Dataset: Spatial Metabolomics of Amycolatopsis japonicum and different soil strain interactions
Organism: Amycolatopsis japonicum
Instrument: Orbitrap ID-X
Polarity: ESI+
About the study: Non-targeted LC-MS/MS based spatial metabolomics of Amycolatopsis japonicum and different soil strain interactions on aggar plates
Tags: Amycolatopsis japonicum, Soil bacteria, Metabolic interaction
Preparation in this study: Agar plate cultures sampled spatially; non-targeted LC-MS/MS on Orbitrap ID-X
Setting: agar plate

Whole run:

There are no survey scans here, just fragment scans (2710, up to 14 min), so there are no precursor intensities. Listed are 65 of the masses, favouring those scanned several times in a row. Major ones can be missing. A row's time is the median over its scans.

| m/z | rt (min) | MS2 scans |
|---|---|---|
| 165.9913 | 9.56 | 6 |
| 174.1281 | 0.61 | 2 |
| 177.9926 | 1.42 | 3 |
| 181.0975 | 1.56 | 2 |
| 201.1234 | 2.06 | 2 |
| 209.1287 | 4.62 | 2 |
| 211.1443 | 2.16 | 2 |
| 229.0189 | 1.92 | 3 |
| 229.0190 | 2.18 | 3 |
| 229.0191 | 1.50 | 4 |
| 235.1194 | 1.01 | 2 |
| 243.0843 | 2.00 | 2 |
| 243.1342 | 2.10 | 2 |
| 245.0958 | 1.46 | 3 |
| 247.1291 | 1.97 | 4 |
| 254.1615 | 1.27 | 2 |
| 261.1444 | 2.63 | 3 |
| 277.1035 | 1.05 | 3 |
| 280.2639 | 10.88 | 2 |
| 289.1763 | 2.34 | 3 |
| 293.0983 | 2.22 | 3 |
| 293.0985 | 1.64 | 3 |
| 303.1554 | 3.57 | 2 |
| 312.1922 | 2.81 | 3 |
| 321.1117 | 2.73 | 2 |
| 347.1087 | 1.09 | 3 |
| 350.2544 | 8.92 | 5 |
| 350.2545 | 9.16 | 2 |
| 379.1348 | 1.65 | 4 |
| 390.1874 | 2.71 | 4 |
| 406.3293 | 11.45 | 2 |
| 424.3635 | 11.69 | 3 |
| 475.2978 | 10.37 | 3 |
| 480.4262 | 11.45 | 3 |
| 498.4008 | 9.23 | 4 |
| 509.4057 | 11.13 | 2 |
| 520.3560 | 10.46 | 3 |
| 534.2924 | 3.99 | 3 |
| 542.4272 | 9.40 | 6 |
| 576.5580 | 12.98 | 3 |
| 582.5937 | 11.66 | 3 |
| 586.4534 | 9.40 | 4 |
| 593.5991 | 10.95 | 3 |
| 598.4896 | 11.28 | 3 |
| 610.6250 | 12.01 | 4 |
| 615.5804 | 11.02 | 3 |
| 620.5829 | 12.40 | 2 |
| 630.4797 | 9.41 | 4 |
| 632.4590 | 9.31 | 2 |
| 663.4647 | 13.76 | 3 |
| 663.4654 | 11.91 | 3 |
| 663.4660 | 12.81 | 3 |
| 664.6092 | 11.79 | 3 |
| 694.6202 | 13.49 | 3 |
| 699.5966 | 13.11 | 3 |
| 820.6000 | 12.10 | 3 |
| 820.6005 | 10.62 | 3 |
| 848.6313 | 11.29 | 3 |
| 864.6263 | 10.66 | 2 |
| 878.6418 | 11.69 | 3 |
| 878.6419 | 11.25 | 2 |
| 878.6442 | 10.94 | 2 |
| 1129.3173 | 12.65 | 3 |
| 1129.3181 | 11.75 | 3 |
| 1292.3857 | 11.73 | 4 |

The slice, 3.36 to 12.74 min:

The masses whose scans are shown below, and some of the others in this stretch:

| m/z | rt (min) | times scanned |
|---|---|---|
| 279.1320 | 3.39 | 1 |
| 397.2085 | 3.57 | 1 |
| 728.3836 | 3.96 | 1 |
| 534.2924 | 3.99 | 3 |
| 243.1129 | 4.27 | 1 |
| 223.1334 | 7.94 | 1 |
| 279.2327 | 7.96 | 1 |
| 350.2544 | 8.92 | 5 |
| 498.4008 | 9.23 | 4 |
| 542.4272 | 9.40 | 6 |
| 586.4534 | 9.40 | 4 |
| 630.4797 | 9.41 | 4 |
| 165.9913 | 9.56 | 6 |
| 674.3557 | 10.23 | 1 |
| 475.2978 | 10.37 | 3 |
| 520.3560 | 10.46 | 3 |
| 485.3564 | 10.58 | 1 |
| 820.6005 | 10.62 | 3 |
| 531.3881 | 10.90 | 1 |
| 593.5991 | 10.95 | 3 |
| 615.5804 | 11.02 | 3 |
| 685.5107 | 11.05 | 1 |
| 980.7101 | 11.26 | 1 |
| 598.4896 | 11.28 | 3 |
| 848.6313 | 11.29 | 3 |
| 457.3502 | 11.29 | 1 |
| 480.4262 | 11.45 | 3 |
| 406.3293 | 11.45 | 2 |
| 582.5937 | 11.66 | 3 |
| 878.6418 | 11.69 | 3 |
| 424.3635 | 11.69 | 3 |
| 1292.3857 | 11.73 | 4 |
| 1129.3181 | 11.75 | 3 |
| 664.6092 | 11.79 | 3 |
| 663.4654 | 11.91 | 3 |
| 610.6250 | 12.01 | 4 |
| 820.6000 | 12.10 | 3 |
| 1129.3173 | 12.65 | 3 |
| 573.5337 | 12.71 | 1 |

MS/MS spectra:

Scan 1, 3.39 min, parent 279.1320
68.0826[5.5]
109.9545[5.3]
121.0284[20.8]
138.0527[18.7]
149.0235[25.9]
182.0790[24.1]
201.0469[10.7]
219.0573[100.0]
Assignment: Ion formula C12H20N2NaO4+; adduct and structure open. This scan alone may not settle the call.

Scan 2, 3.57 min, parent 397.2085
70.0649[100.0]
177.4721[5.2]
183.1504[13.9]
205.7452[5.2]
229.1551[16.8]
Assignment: C18H29N4O6+; most likely C18H28N4O6 as [M+H]+. No structure assigned.
Assigned peaks: 70.0649 C4H8N+ | 229.1551 C11H21N2O3+

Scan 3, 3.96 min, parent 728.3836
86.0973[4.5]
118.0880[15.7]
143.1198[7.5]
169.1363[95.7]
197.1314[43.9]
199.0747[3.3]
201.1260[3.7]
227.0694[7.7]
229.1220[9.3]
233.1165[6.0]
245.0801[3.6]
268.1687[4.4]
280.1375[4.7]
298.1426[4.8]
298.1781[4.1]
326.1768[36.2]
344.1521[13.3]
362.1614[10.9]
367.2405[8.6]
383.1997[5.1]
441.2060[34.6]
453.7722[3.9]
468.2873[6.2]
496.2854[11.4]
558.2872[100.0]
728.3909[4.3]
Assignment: Tentative composition C32H54N7O12+.
Assigned peaks: 86.0973 C5H12N+ | 197.1314 C15H17+ | 227.0694 C14H11O3+ | 229.1220 C15H17O2+ | 233.1165 C14H17O3+ | 268.1687 C18H22NO+ | 298.1781 C15H20N7+ | 326.1768 C23H22N2+• | 344.1521 C8H22N7O8+ | 362.1614 C20H20N5O2+ | 383.1997 C27H27O2+ | 496.2854 C21H42N3O10+ | 558.2872 C23H40N7O9+

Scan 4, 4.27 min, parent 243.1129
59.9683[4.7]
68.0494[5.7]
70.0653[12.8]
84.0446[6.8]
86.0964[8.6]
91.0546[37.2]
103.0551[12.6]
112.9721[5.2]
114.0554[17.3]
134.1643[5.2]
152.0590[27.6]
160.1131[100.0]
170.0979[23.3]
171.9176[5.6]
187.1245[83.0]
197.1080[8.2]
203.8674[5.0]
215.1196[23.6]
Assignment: Ion formula C14H15N2O2+; adduct and structure open. This scan alone may not settle the call.

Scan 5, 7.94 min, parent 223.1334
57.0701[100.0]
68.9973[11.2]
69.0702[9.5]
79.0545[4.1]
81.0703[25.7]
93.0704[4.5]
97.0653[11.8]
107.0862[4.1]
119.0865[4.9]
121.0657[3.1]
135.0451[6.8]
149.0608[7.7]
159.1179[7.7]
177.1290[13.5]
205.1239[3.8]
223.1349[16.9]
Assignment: C13H19O3+; most likely C13H18O3 as [M+H]+. No structure assigned.
Assigned peaks: 57.0701 C4H9+ | 68.9973 C3HO2+ | 69.0702 C5H9+ | 79.0545 C6H7+ | 81.0703 C6H9+ | 93.0704 C7H9+ | 97.0653 C6H9O+ | 107.0862 C8H11+ | 223.1349 precursor

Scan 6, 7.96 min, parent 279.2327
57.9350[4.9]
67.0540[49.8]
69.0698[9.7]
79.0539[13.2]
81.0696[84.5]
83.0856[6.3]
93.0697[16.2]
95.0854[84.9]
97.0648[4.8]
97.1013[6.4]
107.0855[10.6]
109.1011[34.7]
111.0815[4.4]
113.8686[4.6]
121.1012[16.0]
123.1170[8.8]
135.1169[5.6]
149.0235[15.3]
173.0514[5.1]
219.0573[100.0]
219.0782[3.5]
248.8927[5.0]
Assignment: Ion formula C18H31O2+; adduct and structure open.
Assigned peaks: 67.0540 C5H7+ | 69.0698 C5H9+ | 79.0539 C6H7+ | 81.0696 C6H9+ | 83.0856 C6H11+ | 93.0697 C7H9+ | 95.0854 C7H11+ | 97.0648 C6H9O+ | 97.1013 C7H13+ | 107.0855 C8H11+ | 109.1011 C8H13+ | 121.1012 C9H13+ | 123.1170 C9H15+ | 135.1169 C10H15+

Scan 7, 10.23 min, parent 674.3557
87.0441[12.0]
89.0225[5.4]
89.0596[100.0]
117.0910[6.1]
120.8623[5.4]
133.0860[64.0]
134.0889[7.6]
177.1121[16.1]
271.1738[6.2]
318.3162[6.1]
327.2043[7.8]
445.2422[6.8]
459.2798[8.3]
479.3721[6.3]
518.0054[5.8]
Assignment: Low-mass fragments fit 133.0860 C6H13O3+, 117.0910 C6H13O2+, 89.0596 C4H9O2+, 87.0441 C4H7O2+. Commonly read as 133.0860 (polyethylene glycol unit), 89.0596 (polyethylene glycol unit), though other structures fit.

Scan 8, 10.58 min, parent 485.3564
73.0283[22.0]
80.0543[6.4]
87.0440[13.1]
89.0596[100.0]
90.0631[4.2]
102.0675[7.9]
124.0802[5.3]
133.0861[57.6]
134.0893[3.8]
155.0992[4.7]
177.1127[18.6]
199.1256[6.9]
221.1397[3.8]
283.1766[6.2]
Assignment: Low-mass fragments fit 133.0861 C6H13O3+, 89.0596 C4H9O2+, 87.0440 C4H7O2+, 73.0283 C3H5O2+. Commonly read as 133.0861 (polyethylene glycol unit), 89.0596 (polyethylene glycol unit), though other structures fit.

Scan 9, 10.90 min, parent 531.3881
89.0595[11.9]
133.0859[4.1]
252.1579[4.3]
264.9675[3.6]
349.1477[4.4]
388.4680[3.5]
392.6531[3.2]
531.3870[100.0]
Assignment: Ion formula C27H56NaO8+; adduct and structure open. This ion alone may not settle the call.

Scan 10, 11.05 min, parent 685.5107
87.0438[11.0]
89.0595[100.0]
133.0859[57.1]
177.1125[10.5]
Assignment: Ranked ion formulas (unconfirmed): C35H73O12+, score 0.76. If right, neutral C35H72O12, [M+H]+. Assuming C35H73O12+: assigned ions: 177.1125 C8H17O4+, 133.0859 C6H13O3+, 89.0595 C4H9O2+, 87.0438 C4H7O2+.

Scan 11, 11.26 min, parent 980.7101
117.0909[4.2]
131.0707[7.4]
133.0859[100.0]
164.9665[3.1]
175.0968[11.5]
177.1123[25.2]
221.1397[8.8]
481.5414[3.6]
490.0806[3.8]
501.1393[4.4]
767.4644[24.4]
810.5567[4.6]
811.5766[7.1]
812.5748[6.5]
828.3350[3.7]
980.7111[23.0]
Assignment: C48H102NO18+; most likely C48H98O18 as [M+NH4]+. No structure assigned.
Assigned peaks: 117.0909 C6H13O2+ | 131.0707 C6H11O3+ | 133.0859 C6H13O3+ | 175.0968 C8H15O4+ | 177.1123 C8H17O4+ | 767.4644 C34H71O18+ | 980.7111 precursor
Ranked candidates for C48H98O18 [M+NH4]+: CCCCCCCCCCCCCCOCCOCCOCCOCCOCCOCCOCCOCCOCCOCCOCCOCCOCCOCCOCCOCCOCCO, p=48% | not listed, p=52%

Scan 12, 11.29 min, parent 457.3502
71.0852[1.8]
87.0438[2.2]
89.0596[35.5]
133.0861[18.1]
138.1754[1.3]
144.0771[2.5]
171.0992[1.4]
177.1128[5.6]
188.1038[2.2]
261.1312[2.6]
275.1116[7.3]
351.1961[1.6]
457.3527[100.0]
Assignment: Low-mass fragments fit 144.0771 C5H10N3O2+, 133.0861 C6H13O3+, 89.0596 C4H9O2+, 87.0438 C4H7O2+, 71.0852 C5H11+. Commonly read as 133.0861 (polyethylene glycol unit), 89.0596 (polyethylene glycol unit), though other structures fit.

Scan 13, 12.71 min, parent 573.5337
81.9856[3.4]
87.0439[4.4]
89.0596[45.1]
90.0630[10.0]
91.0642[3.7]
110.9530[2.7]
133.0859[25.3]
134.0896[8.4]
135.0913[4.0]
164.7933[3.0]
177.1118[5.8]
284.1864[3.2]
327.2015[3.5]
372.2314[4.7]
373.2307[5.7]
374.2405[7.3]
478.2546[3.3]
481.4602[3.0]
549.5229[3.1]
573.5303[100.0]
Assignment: Low-mass fragments fit 133.0859 C6H13O3+, 89.0596 C4H9O2+, 87.0439 C4H7O2+. Commonly read as 133.0859 (polyethylene glycol unit), 89.0596 (polyethylene glycol unit), though other structures fit.

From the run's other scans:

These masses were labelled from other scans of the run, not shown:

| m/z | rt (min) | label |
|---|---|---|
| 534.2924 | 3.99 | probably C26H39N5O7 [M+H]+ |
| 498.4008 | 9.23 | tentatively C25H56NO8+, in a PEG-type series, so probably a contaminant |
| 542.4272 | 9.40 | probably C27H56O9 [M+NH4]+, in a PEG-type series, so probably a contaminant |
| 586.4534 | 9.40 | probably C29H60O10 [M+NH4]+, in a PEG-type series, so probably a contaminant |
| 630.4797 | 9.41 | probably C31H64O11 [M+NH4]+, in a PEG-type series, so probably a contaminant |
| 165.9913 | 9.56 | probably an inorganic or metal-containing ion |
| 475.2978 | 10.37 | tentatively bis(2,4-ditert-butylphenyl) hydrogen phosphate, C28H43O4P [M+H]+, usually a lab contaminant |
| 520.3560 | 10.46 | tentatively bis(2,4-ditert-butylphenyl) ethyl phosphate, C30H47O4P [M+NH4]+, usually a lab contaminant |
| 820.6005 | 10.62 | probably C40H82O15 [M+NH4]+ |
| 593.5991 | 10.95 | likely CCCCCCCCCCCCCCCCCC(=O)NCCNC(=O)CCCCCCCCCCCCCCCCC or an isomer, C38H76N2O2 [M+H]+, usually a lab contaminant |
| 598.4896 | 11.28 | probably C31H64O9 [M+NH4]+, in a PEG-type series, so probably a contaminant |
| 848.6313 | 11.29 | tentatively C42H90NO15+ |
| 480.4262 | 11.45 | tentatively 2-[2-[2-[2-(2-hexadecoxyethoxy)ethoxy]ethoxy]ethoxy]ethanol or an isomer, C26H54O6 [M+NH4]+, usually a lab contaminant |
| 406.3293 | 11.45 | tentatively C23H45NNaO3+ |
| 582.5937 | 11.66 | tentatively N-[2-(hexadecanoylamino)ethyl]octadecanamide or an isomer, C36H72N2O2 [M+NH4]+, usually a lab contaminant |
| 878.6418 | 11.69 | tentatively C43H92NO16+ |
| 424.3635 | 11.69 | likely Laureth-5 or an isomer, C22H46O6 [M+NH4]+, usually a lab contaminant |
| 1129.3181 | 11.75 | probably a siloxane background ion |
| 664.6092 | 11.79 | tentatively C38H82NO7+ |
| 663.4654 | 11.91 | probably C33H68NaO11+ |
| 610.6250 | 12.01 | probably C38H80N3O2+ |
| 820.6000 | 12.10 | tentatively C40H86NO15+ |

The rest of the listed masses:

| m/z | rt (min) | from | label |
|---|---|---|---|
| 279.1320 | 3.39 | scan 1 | probably C12H20N2NaO4+ |
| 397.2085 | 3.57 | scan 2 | probably C18H28N4O6 [M+H]+ |
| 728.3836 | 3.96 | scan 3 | tentatively C32H54N7O12+ |
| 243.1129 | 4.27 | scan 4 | probably C14H15N2O2+ |
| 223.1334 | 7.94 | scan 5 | probably C13H18O3 [M+H]+ |
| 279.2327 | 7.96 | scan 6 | C18H31O2+ |
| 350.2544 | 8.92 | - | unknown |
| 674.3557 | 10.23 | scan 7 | unknown |
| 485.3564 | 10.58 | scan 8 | unknown |
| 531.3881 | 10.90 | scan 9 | probably C27H56NaO8+ |
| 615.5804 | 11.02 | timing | probably [M+Na]+ of the molecule that gives 593.5991 (C38H76N2O2), usually a lab contaminant |
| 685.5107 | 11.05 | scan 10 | unknown |
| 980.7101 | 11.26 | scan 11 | probably C48H98O18 [M+NH4]+ |
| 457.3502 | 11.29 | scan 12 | unknown |
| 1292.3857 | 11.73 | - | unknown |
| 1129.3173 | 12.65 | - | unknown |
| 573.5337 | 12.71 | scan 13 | unknown |

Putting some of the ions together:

- At 10.95 min, 2 masses probably come from one molecule, likely CCCCCCCCCCCCCCCCCC(=O)NCCNC(=O)CCCCCCCCCCCCCCCCC or an isomer (C38H76N2O2), usually a lab contaminant: 593.5991 [M+H]+ and 615.5804 [M+Na]+.